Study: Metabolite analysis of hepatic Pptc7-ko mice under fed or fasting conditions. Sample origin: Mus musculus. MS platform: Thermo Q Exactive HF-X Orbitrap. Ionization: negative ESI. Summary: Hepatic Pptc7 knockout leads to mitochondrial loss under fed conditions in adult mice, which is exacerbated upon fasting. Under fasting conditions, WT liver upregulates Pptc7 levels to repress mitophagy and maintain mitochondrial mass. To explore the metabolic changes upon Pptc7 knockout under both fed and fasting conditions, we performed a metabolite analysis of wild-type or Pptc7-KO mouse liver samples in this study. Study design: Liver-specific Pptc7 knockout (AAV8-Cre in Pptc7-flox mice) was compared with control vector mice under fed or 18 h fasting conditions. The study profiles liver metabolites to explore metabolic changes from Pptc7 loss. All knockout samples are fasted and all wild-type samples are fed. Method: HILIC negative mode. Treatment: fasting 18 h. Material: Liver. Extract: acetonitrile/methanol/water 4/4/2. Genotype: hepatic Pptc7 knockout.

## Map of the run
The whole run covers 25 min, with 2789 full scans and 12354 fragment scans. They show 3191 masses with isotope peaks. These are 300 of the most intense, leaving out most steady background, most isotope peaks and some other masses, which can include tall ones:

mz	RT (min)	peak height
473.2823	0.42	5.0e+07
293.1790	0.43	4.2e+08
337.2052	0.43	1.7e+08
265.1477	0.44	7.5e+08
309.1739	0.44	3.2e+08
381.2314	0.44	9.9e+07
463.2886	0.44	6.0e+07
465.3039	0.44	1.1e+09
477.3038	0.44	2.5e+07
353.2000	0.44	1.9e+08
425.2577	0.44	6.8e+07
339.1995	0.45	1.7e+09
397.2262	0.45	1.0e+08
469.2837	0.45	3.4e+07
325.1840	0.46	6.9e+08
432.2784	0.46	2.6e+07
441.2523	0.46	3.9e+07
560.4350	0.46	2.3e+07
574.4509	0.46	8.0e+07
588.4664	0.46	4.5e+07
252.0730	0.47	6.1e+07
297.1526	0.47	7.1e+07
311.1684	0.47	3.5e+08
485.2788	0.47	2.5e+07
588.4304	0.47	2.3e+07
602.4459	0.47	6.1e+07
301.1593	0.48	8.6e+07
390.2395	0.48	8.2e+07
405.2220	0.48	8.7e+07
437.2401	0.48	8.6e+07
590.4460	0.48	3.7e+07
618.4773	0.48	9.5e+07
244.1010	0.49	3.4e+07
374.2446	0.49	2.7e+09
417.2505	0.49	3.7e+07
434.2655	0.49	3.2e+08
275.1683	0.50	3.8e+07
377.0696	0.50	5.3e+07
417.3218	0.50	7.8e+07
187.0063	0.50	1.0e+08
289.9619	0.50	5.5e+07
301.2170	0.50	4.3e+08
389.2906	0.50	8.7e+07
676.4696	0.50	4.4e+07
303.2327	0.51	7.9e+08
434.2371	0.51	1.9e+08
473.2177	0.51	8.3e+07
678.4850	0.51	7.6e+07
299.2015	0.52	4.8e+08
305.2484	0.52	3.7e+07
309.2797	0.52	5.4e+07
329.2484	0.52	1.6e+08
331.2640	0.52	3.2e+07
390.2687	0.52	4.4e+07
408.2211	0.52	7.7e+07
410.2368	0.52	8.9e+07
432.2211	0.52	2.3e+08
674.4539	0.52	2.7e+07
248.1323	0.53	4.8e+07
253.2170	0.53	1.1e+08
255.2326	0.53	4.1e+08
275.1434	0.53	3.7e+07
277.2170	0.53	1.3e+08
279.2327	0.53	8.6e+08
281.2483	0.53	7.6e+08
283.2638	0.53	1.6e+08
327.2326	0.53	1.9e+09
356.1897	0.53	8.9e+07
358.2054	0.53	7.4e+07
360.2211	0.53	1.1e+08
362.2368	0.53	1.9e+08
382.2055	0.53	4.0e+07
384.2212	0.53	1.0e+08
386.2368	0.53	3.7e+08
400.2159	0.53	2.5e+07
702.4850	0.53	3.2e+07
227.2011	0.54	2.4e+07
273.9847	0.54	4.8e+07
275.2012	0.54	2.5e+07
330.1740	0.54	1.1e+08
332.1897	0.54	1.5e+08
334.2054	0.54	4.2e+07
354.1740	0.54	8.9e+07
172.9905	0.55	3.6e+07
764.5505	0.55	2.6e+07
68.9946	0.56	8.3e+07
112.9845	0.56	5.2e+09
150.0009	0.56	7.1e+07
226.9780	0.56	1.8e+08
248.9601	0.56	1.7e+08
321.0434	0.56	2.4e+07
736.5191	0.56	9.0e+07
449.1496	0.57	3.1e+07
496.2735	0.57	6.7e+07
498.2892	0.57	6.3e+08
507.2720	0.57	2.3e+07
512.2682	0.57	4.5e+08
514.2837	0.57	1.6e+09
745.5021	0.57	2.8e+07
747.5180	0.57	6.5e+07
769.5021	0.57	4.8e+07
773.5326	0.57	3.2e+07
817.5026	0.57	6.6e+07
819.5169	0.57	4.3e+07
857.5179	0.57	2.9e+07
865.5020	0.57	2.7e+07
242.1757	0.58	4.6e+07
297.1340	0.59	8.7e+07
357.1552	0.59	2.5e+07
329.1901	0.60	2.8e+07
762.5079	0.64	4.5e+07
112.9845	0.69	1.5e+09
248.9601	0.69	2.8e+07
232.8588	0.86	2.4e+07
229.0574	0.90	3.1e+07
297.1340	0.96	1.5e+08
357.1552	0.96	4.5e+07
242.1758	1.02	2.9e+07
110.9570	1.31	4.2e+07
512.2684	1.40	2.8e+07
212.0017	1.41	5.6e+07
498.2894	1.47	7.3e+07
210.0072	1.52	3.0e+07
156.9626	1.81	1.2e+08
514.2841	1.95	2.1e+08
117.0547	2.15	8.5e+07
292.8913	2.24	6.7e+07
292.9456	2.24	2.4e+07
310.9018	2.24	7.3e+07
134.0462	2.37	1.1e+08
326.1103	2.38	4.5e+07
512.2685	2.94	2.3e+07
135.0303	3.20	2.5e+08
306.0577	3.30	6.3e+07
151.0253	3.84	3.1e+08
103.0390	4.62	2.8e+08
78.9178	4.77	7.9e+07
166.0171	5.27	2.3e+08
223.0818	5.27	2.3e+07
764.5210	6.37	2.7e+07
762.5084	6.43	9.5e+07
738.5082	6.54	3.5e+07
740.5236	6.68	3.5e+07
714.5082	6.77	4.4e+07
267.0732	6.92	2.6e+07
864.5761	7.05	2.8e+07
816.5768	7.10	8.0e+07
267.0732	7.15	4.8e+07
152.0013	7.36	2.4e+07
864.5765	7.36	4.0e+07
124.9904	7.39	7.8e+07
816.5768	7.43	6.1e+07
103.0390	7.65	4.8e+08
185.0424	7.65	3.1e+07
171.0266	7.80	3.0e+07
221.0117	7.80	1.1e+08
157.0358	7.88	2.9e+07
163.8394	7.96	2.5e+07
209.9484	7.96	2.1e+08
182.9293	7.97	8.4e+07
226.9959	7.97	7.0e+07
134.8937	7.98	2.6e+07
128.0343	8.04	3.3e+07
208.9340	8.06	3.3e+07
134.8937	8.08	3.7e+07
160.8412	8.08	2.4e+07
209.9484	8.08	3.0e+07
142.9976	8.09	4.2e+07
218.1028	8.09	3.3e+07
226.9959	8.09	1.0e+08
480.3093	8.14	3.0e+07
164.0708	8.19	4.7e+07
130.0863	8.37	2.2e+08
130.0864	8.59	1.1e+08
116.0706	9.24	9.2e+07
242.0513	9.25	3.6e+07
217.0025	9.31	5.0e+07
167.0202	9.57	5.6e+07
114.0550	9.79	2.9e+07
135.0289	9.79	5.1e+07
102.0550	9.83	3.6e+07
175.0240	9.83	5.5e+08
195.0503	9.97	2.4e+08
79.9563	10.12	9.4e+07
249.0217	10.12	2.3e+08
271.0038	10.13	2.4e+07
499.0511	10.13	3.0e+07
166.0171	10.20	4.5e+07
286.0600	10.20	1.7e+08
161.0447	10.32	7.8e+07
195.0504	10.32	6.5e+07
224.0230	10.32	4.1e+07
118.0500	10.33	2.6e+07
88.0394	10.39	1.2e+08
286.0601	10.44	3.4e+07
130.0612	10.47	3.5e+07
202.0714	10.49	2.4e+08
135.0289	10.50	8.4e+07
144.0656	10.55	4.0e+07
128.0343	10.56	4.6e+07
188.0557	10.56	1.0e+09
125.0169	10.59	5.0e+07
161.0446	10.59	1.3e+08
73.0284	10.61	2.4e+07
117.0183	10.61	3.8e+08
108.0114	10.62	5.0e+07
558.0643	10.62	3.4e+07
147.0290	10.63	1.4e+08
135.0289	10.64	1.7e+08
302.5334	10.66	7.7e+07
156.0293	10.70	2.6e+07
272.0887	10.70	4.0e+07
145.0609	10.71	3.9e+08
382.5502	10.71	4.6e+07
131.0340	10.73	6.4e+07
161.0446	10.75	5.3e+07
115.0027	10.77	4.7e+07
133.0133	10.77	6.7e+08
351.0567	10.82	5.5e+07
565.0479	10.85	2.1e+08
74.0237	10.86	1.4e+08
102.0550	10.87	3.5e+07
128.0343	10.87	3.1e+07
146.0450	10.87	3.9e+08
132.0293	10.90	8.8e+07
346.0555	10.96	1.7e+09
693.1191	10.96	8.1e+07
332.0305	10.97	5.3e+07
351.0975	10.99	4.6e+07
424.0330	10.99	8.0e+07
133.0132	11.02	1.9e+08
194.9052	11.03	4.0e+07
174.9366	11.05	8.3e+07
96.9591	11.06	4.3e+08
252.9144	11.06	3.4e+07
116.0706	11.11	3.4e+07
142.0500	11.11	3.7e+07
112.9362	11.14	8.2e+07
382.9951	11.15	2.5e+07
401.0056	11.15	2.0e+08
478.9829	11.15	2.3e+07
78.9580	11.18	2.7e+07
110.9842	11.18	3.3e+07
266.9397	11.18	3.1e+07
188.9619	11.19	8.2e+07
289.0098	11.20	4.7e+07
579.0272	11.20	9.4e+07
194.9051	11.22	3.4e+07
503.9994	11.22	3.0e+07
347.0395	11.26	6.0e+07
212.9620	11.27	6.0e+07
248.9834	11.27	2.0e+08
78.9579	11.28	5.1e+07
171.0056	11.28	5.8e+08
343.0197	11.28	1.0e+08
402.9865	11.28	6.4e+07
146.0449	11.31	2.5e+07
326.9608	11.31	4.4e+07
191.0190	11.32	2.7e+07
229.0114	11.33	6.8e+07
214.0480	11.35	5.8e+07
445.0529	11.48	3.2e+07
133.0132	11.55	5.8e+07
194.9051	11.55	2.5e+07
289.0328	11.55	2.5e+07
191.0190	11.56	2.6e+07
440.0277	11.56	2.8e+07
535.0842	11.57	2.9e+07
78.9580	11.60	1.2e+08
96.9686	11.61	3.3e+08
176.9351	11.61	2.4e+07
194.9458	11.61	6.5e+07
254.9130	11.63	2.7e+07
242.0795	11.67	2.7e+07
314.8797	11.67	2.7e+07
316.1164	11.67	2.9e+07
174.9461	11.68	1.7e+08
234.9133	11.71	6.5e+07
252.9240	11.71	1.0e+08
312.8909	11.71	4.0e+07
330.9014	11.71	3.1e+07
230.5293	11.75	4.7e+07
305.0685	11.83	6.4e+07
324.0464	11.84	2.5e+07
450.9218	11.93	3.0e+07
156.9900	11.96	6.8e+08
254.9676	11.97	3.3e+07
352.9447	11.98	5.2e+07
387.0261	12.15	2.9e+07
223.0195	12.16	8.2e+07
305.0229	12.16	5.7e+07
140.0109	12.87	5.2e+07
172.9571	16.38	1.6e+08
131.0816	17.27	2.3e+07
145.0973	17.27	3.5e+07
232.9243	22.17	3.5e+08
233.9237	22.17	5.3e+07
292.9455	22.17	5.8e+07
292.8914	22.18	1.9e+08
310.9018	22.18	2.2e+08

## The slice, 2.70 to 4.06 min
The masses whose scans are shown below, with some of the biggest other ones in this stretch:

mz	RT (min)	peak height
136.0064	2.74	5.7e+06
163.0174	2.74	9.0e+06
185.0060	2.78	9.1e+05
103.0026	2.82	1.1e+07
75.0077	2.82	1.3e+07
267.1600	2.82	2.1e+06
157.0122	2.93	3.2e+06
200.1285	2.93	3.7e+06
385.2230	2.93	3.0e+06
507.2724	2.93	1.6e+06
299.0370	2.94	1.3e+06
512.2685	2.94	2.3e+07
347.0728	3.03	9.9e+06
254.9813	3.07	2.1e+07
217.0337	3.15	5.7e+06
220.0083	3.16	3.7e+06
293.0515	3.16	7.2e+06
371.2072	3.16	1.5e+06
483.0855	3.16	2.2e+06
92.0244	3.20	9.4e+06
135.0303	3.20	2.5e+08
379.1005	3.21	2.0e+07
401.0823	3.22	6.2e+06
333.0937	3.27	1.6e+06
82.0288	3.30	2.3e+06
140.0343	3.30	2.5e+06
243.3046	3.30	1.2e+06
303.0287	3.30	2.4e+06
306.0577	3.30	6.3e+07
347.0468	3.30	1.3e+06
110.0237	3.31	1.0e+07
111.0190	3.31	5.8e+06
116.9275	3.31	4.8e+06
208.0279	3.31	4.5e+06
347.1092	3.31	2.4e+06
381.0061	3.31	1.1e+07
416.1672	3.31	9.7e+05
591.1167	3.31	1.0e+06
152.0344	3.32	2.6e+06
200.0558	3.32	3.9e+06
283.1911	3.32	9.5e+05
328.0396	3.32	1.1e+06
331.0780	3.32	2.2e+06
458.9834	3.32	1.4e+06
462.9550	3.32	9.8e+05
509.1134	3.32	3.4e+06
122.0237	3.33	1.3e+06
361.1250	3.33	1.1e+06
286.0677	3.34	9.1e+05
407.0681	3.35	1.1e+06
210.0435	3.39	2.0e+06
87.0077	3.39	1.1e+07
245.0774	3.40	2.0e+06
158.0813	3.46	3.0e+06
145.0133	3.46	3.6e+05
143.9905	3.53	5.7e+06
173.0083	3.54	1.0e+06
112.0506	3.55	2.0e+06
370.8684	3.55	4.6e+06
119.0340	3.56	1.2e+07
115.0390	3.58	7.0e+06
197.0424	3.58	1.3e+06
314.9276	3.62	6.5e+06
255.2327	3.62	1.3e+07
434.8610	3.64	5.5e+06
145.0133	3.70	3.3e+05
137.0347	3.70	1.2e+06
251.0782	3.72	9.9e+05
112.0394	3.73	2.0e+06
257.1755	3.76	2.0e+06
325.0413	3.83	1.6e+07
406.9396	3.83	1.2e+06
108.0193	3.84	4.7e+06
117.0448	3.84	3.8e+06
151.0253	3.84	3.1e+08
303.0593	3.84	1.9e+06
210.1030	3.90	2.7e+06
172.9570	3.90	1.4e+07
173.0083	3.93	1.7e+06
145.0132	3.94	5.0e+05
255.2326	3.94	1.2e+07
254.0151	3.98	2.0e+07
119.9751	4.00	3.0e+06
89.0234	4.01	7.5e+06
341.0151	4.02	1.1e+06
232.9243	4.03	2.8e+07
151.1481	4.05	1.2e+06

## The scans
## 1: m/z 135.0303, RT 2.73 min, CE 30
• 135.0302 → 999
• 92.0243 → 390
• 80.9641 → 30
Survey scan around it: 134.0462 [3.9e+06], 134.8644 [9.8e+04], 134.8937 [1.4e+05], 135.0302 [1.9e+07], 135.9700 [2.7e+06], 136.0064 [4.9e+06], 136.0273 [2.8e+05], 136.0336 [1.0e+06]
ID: Ion formula C5H3N4O-; adduct and structure open.
Fragment ions:
  92.0243: C4H2N3- (loss of HNCO)
  135.0302: C5H3N4O- precursor

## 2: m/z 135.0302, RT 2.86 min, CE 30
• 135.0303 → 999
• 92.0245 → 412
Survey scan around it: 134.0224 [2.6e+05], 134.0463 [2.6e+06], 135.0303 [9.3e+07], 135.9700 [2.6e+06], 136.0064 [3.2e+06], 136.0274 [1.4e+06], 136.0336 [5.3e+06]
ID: Ion formula C5H3N4O-; adduct and structure open.
Fragment ions:
  92.0245: C4H2N3- (loss of HNCO)
  135.0303: C5H3N4O- precursor

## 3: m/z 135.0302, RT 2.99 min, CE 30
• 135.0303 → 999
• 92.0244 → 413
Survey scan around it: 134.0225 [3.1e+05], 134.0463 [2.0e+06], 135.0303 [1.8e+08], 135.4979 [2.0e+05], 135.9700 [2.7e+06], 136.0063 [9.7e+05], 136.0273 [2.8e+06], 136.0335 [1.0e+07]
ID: Ion formula C5H3N4O-; adduct and structure open.
Fragment ions:
  92.0244: C4H2N3- (loss of HNCO)
  135.0303: C5H3N4O- precursor

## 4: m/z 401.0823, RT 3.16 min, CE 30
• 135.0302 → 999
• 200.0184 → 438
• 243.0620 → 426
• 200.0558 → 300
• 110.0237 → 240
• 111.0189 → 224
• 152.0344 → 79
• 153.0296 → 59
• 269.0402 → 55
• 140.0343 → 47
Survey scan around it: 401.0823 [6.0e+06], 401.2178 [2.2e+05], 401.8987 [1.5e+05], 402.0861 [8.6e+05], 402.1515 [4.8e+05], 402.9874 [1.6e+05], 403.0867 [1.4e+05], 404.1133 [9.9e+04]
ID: Not annotated.

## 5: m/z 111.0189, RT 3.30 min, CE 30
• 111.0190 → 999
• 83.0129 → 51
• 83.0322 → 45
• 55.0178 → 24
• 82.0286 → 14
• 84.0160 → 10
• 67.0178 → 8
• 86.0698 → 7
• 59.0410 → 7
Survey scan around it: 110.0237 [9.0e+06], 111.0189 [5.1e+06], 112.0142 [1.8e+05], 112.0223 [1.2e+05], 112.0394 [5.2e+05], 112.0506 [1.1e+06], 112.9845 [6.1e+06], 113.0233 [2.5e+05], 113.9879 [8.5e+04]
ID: Unknown.

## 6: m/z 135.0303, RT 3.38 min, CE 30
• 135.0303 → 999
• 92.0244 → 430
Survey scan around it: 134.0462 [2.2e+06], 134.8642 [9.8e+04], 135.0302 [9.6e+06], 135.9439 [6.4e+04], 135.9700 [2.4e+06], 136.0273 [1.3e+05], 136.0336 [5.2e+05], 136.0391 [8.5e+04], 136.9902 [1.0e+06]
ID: Ion formula C5H3N4O-; adduct and structure open.
Fragment ions:
  92.0244: C4H2N3- (loss of HNCO)
  135.0303: C5H3N4O- precursor

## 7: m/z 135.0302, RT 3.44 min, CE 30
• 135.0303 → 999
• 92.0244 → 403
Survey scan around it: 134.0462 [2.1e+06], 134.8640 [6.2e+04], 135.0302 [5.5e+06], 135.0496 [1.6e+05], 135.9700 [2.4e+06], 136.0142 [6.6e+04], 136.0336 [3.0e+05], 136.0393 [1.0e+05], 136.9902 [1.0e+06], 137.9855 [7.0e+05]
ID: Ion formula C5H3N4O-; adduct and structure open.
Fragment ions:
  92.0244: C4H2N3- (loss of HNCO)
  135.0303: C5H3N4O- precursor

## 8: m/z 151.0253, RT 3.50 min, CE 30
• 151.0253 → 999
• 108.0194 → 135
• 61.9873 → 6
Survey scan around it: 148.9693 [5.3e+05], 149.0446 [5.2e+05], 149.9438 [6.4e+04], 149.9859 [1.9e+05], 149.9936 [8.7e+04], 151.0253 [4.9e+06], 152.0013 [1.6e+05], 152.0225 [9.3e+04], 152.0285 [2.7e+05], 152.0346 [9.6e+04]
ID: C5H3N4O2-; most likely C5H4N4O2 as [M-H]-. No structure assigned.
Fragment ions:
  108.0194: C4H2N3O- (loss of HNCO)
  151.0253: C5H3N4O2- precursor
Possible structures for C5H4N4O2 [M-H]- (probability):
  17% Oxypurinol, O=c1nc2[nH][nH]cc-2c(=O)[nH]1
  83% not listed

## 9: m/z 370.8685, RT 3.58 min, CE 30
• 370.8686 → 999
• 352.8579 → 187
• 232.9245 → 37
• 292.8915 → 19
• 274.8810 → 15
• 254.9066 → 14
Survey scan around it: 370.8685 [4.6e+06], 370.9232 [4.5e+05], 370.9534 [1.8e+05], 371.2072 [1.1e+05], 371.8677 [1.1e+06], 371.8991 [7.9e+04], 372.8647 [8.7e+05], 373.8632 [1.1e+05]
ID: Likely inorganic or metal-containing ion.

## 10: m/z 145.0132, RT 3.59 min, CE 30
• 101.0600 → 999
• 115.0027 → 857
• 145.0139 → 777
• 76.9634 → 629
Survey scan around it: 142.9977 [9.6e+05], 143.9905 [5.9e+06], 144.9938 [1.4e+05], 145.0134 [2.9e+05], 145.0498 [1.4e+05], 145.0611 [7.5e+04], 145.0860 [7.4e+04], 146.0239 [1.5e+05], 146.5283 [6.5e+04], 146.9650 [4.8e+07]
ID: Tentative composition C5H5O5-. A better scan would help confirm this. The spectrum may be mixed.

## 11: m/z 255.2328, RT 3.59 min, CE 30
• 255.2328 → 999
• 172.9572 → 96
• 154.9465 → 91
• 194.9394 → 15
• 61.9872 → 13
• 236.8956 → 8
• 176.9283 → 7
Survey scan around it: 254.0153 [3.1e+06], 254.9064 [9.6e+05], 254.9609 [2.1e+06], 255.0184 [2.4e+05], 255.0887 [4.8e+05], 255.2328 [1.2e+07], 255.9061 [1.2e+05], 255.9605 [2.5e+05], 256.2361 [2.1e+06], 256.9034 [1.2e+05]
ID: Tentative composition C16H31O2-.

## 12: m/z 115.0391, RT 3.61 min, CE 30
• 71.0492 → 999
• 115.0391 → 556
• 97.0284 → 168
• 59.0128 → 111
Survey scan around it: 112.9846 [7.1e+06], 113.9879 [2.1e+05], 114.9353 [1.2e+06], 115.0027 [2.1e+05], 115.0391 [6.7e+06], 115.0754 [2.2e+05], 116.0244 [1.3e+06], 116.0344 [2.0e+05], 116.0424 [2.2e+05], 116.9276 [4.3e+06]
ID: C5H7O3-; most likely C5H8O3 as [M-H]-. No structure assigned.
Fragment ions:
  59.0128: C2H3O2- (loss of C3H4O)
  71.0492: C4H7O- (loss of CO2)
  97.0284: C5H5O2- (loss of H2O)
  115.0391: C5H7O3- precursor
Possible structures for C5H8O3 [M-H]- (probability):
  18% 5-oxopentanoate, O=CCCCC(=O)O
  7% Levulinic acid, CC(=O)CCC(=O)O
  6% 4-hydroxypent-2-enoic acid, CC(O)C=CC(=O)O
  4% 2-Methylacetoacetic acid, CC(=O)C(C)C(=O)O
  3% 5-hydroxypent-4-enoic acid, O=C(O)CCC=CO (in silico)
  62% not listed

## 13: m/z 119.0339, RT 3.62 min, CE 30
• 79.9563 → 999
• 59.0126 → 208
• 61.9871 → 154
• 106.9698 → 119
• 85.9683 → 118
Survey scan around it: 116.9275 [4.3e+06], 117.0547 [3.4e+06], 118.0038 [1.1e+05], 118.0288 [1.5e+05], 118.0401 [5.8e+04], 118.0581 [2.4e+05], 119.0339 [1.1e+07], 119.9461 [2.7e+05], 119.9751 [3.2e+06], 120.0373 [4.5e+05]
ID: Mass differences fit C2H4O2 to 59.0126.

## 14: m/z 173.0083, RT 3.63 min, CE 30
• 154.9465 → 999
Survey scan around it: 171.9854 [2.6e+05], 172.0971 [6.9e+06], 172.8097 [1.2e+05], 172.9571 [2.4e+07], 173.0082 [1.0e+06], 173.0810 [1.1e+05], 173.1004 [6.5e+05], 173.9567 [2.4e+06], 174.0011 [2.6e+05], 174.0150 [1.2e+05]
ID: Tentative composition C5H2N4NaO2-. Another ion of the same compound would help confirm this. Some main peaks are unassigned, so the spectrum may be mixed. The spectrum may be mixed.

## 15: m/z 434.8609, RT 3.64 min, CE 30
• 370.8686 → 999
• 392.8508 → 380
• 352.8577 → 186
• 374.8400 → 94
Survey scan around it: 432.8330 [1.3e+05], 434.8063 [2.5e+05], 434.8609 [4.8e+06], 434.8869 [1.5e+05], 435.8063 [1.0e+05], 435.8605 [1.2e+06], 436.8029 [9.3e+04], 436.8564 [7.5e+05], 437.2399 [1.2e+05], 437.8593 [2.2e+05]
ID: Likely inorganic or metal-containing ion.

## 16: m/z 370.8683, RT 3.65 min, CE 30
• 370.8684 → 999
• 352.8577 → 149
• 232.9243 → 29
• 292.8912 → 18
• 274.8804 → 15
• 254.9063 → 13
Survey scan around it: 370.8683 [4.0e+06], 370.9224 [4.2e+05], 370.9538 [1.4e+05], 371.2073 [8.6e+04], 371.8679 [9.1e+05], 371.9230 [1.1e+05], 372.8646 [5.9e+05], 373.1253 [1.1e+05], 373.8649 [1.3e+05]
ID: Likely inorganic or metal-containing ion.

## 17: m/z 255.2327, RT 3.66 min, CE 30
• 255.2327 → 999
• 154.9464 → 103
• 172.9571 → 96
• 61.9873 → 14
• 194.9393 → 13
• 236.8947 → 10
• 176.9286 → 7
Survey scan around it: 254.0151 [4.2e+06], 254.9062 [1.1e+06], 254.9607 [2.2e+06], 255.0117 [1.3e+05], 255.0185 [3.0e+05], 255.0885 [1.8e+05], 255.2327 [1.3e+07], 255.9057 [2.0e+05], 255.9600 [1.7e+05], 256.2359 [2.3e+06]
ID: Tentative composition C16H31O2-.

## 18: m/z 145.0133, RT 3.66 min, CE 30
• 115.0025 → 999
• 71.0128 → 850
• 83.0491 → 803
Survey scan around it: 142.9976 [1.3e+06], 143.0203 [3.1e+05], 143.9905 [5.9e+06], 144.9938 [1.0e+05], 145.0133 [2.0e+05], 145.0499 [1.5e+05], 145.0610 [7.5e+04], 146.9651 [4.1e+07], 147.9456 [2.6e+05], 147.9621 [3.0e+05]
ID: Tentative composition C5H5O5-. A better scan would help confirm this. The spectrum may be mixed.
Fragment ions:
  71.0128: C3H3O2- (loss of C2H2O3)
  115.0025: C4H3O4- (loss of CH2O)

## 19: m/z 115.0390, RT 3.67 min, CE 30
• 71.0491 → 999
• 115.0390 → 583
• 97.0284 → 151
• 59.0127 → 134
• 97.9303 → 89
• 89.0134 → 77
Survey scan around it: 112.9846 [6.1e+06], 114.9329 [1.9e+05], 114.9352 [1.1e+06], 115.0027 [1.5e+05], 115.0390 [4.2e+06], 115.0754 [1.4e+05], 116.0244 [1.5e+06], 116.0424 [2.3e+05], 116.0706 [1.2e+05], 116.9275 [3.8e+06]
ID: C5H7O3-; most likely C5H8O3 as [M-H]-. No structure assigned.
Fragment ions:
  59.0127: C2H3O2- (loss of C3H4O)
  71.0491: C4H7O- (loss of CO2)
  97.0284: C5H5O2- (loss of H2O)
  115.0390: C5H7O3- precursor
Possible structures for C5H8O3 [M-H]- (probability):
  18% 5-oxopentanoate, O=CCCCC(=O)O
  7% Levulinic acid, CC(=O)CCC(=O)O
  6% 4-hydroxypent-2-enoic acid, CC(O)C=CC(=O)O
  4% 2-Methylacetoacetic acid, CC(=O)C(C)C(=O)O
  3% 5-hydroxypent-4-enoic acid, O=C(O)CCC=CO (in silico)
  62% not listed

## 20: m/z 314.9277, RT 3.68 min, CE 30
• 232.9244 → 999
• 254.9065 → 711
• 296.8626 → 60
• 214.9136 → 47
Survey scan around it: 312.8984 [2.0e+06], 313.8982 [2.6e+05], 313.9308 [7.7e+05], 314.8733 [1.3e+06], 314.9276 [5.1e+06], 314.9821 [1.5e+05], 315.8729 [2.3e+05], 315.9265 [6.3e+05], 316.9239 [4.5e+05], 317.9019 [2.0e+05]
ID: Likely inorganic or metal-containing ion.

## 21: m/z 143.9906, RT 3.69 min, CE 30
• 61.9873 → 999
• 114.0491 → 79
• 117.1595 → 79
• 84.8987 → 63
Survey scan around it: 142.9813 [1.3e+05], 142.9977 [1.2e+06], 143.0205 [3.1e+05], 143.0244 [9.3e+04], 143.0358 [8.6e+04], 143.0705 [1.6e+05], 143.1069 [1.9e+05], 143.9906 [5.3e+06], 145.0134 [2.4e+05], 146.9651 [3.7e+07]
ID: Likely inorganic or metal-containing ion.

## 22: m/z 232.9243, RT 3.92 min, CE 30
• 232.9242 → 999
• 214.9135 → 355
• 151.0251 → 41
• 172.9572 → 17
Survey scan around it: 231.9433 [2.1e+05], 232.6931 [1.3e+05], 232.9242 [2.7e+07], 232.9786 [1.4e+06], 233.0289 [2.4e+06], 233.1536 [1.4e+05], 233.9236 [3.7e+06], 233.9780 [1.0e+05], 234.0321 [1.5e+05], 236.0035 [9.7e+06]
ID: Likely inorganic or metal-containing ion.

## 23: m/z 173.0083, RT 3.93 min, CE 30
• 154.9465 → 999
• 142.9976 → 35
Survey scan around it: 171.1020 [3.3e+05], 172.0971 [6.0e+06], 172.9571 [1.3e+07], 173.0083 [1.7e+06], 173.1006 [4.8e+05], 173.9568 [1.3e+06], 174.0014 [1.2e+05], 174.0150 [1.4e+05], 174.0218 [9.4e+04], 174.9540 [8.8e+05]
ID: Tentative composition C6H5O6-. The call may need more than this one scan. Some main peaks are unassigned, so the spectrum may be mixed. The spectrum may be mixed.

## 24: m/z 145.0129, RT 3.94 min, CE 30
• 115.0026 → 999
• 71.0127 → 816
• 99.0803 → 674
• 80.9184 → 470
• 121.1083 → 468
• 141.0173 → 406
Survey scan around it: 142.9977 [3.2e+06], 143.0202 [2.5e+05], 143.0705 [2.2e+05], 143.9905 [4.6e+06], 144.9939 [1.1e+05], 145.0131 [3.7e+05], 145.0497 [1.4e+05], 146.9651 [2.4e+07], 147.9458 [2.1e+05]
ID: Tentative composition C5H5O5-.

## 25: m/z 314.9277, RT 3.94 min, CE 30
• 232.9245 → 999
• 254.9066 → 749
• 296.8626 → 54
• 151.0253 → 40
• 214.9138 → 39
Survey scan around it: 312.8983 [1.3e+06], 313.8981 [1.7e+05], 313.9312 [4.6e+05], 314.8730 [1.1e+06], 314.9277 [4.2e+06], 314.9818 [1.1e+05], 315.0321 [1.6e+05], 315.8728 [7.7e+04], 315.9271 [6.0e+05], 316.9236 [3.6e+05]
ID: Likely inorganic or metal-containing ion.

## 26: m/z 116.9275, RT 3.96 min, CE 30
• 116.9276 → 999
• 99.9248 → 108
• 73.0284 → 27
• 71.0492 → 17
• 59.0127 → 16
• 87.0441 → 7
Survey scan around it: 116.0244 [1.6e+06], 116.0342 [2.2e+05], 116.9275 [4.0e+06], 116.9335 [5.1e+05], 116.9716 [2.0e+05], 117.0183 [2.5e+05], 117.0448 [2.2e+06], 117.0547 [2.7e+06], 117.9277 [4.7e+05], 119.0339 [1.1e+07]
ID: Unassigned. The spectrum may be mixed.

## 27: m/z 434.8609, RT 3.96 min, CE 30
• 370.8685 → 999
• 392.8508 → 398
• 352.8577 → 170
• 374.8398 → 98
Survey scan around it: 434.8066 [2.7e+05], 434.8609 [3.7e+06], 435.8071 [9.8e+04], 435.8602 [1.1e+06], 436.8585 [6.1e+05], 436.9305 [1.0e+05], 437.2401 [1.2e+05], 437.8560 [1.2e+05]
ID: Likely inorganic or metal-containing ion.

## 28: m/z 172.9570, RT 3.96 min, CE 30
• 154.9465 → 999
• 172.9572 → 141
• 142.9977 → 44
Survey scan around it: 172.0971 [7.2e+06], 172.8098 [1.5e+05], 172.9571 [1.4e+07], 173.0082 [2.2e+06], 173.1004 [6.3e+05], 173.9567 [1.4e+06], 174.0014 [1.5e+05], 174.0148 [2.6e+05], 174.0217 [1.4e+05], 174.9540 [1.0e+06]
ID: Likely inorganic or metal-containing ion.

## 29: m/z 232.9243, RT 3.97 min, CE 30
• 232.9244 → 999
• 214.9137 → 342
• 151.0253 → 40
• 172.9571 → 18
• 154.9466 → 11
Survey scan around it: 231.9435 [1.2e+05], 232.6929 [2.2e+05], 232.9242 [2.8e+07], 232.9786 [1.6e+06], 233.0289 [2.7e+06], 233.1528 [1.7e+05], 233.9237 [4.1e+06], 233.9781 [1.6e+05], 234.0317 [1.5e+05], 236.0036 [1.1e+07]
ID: Likely inorganic or metal-containing ion.

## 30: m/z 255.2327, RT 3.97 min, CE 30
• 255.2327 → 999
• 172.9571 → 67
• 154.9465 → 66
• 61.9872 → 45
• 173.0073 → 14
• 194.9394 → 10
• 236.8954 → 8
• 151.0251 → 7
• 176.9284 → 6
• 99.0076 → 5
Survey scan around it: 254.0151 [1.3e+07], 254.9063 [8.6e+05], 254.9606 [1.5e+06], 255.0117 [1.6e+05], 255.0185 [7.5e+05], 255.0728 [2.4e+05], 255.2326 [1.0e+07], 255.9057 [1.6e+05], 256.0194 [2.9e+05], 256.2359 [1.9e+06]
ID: Ion formula C16H31O2-; adduct and structure open. A better scan would help confirm this.

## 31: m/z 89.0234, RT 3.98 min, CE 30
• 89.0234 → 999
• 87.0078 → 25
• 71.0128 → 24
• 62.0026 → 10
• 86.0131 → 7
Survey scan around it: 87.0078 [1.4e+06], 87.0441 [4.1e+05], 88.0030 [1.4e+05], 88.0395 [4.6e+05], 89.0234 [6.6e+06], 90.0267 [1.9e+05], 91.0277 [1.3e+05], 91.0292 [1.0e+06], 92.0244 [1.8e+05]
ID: C3H5O3-; most likely C3H6O3 as [M-H]-. No structure assigned.

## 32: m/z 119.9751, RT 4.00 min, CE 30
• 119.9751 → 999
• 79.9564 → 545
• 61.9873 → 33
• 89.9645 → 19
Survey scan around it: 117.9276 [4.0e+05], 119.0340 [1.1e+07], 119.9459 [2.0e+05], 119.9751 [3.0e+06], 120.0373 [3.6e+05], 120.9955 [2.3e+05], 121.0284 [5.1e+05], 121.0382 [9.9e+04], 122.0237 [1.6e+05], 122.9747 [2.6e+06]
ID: C2H2NO3S-; most likely C2H3NO3S as [M-H]-. No structure assigned.
Possible structures for C2H3NO3S [M-H]- (probability):
  11% cyanomethanesulfonic acid, N#CCS(=O)(=O)O
  4% oxirene-2-sulfonamide, NS(=O)(=O)C1=CO1
  85% not listed

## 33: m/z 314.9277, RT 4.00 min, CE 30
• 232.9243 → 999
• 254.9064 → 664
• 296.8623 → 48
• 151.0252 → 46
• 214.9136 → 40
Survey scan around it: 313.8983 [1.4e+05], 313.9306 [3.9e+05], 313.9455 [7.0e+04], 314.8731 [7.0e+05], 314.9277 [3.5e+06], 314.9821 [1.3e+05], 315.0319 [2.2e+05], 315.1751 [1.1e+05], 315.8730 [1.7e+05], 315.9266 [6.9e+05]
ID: Likely inorganic or metal-containing ion.

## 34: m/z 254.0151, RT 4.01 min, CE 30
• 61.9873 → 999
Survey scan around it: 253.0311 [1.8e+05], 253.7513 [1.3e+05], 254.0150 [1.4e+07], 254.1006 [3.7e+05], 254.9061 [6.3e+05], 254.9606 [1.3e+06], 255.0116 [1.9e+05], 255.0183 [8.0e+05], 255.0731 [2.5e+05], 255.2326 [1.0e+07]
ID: Candidate ion formulas, none certain: C7H12NO5S2-, score 0.15.

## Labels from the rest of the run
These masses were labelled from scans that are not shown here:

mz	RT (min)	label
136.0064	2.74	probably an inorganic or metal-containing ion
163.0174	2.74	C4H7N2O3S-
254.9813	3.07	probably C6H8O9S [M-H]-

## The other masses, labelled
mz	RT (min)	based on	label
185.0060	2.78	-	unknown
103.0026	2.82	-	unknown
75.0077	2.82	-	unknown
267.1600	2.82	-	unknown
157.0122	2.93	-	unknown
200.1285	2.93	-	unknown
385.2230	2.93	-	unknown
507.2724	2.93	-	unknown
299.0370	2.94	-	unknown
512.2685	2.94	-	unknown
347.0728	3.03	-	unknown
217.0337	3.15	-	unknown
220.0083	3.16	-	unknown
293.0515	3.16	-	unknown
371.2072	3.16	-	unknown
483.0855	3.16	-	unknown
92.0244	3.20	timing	probably an in-source fragment of the molecule that gives 135.0303 (C5H3N4O-)
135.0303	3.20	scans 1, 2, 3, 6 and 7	C5H3N4O-
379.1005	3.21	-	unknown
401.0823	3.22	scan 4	unknown
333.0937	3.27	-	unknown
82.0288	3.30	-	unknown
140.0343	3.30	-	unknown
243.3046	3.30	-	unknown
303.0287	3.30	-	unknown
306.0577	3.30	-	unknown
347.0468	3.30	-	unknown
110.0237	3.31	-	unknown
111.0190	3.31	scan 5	unknown
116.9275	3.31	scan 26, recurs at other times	unknown (perhaps background, or a peak's tail)
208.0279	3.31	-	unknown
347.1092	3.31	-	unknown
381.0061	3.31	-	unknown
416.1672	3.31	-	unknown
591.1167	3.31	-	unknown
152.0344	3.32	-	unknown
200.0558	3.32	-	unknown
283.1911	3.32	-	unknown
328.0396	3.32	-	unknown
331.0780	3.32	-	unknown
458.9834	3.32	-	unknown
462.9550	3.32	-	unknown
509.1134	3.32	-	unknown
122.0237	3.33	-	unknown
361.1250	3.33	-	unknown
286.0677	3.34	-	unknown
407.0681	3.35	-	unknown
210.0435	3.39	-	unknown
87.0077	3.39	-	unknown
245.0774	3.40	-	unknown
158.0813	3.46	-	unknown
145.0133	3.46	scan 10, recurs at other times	tentatively C5H5O5- (the spectrum may be mixed) (perhaps background, or a peak's tail)
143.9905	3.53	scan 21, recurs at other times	probably an inorganic or metal-containing ion (perhaps background, or a peak's tail)
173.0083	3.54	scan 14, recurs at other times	tentatively C5H2N4NaO2- (the spectrum may be mixed) (perhaps background, or a peak's tail)
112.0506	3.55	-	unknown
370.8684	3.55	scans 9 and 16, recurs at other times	probably an inorganic or metal-containing ion (perhaps background, or a peak's tail)
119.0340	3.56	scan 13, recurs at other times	unknown (perhaps background, or a peak's tail)
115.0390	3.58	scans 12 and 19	probably C5H8O3 [M-H]-
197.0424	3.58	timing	probably [M-H+CH3COONa]- of the molecule that gives 115.0390 (C5H8O3)
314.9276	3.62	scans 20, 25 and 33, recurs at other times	probably an inorganic or metal-containing ion (perhaps background, or a peak's tail)
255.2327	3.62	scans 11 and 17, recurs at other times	tentatively C16H31O2- (perhaps background, or a peak's tail)
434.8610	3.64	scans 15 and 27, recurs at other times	probably an inorganic or metal-containing ion (perhaps background, or a peak's tail)
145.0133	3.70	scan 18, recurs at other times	tentatively C5H5O5- (the spectrum may be mixed) (perhaps background, or a peak's tail)
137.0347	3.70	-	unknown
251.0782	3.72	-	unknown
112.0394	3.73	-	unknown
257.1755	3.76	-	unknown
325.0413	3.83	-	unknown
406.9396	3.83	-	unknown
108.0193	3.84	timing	probably an in-source fragment of the molecule that gives 151.0253 (C5H4N4O2)
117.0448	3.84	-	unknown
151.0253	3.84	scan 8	probably C5H4N4O2 [M-H]-
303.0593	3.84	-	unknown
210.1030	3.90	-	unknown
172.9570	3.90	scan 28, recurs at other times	probably an inorganic or metal-containing ion (perhaps background, or a peak's tail)
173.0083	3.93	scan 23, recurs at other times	tentatively C6H5O6- (the spectrum may be mixed) (perhaps background, or a peak's tail)
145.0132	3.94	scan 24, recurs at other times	tentatively C5H5O5- (perhaps background, or a peak's tail)
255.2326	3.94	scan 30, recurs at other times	probably C16H31O2- (perhaps background, or a peak's tail)
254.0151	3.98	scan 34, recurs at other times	unknown (perhaps background, or a peak's tail)
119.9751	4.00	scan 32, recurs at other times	probably C2H3NO3S [M-H]- (perhaps background, or a peak's tail)
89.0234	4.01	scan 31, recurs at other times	probably C3H6O3 [M-H]- (perhaps background, or a peak's tail)
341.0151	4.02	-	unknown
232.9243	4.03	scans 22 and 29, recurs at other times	probably an inorganic or metal-containing ion (perhaps background, or a peak's tail)
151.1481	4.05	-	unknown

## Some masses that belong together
- At 3.58 min, 2 masses probably come from one molecule, C5H8O3: 115.0390 [M-H]- and 197.0424 [M-H+CH3COONa]-.
- At 3.84 min, 2 masses probably come from one molecule, C5H4N4O2: 151.0253 [M-H]- and 108.0193 fragment.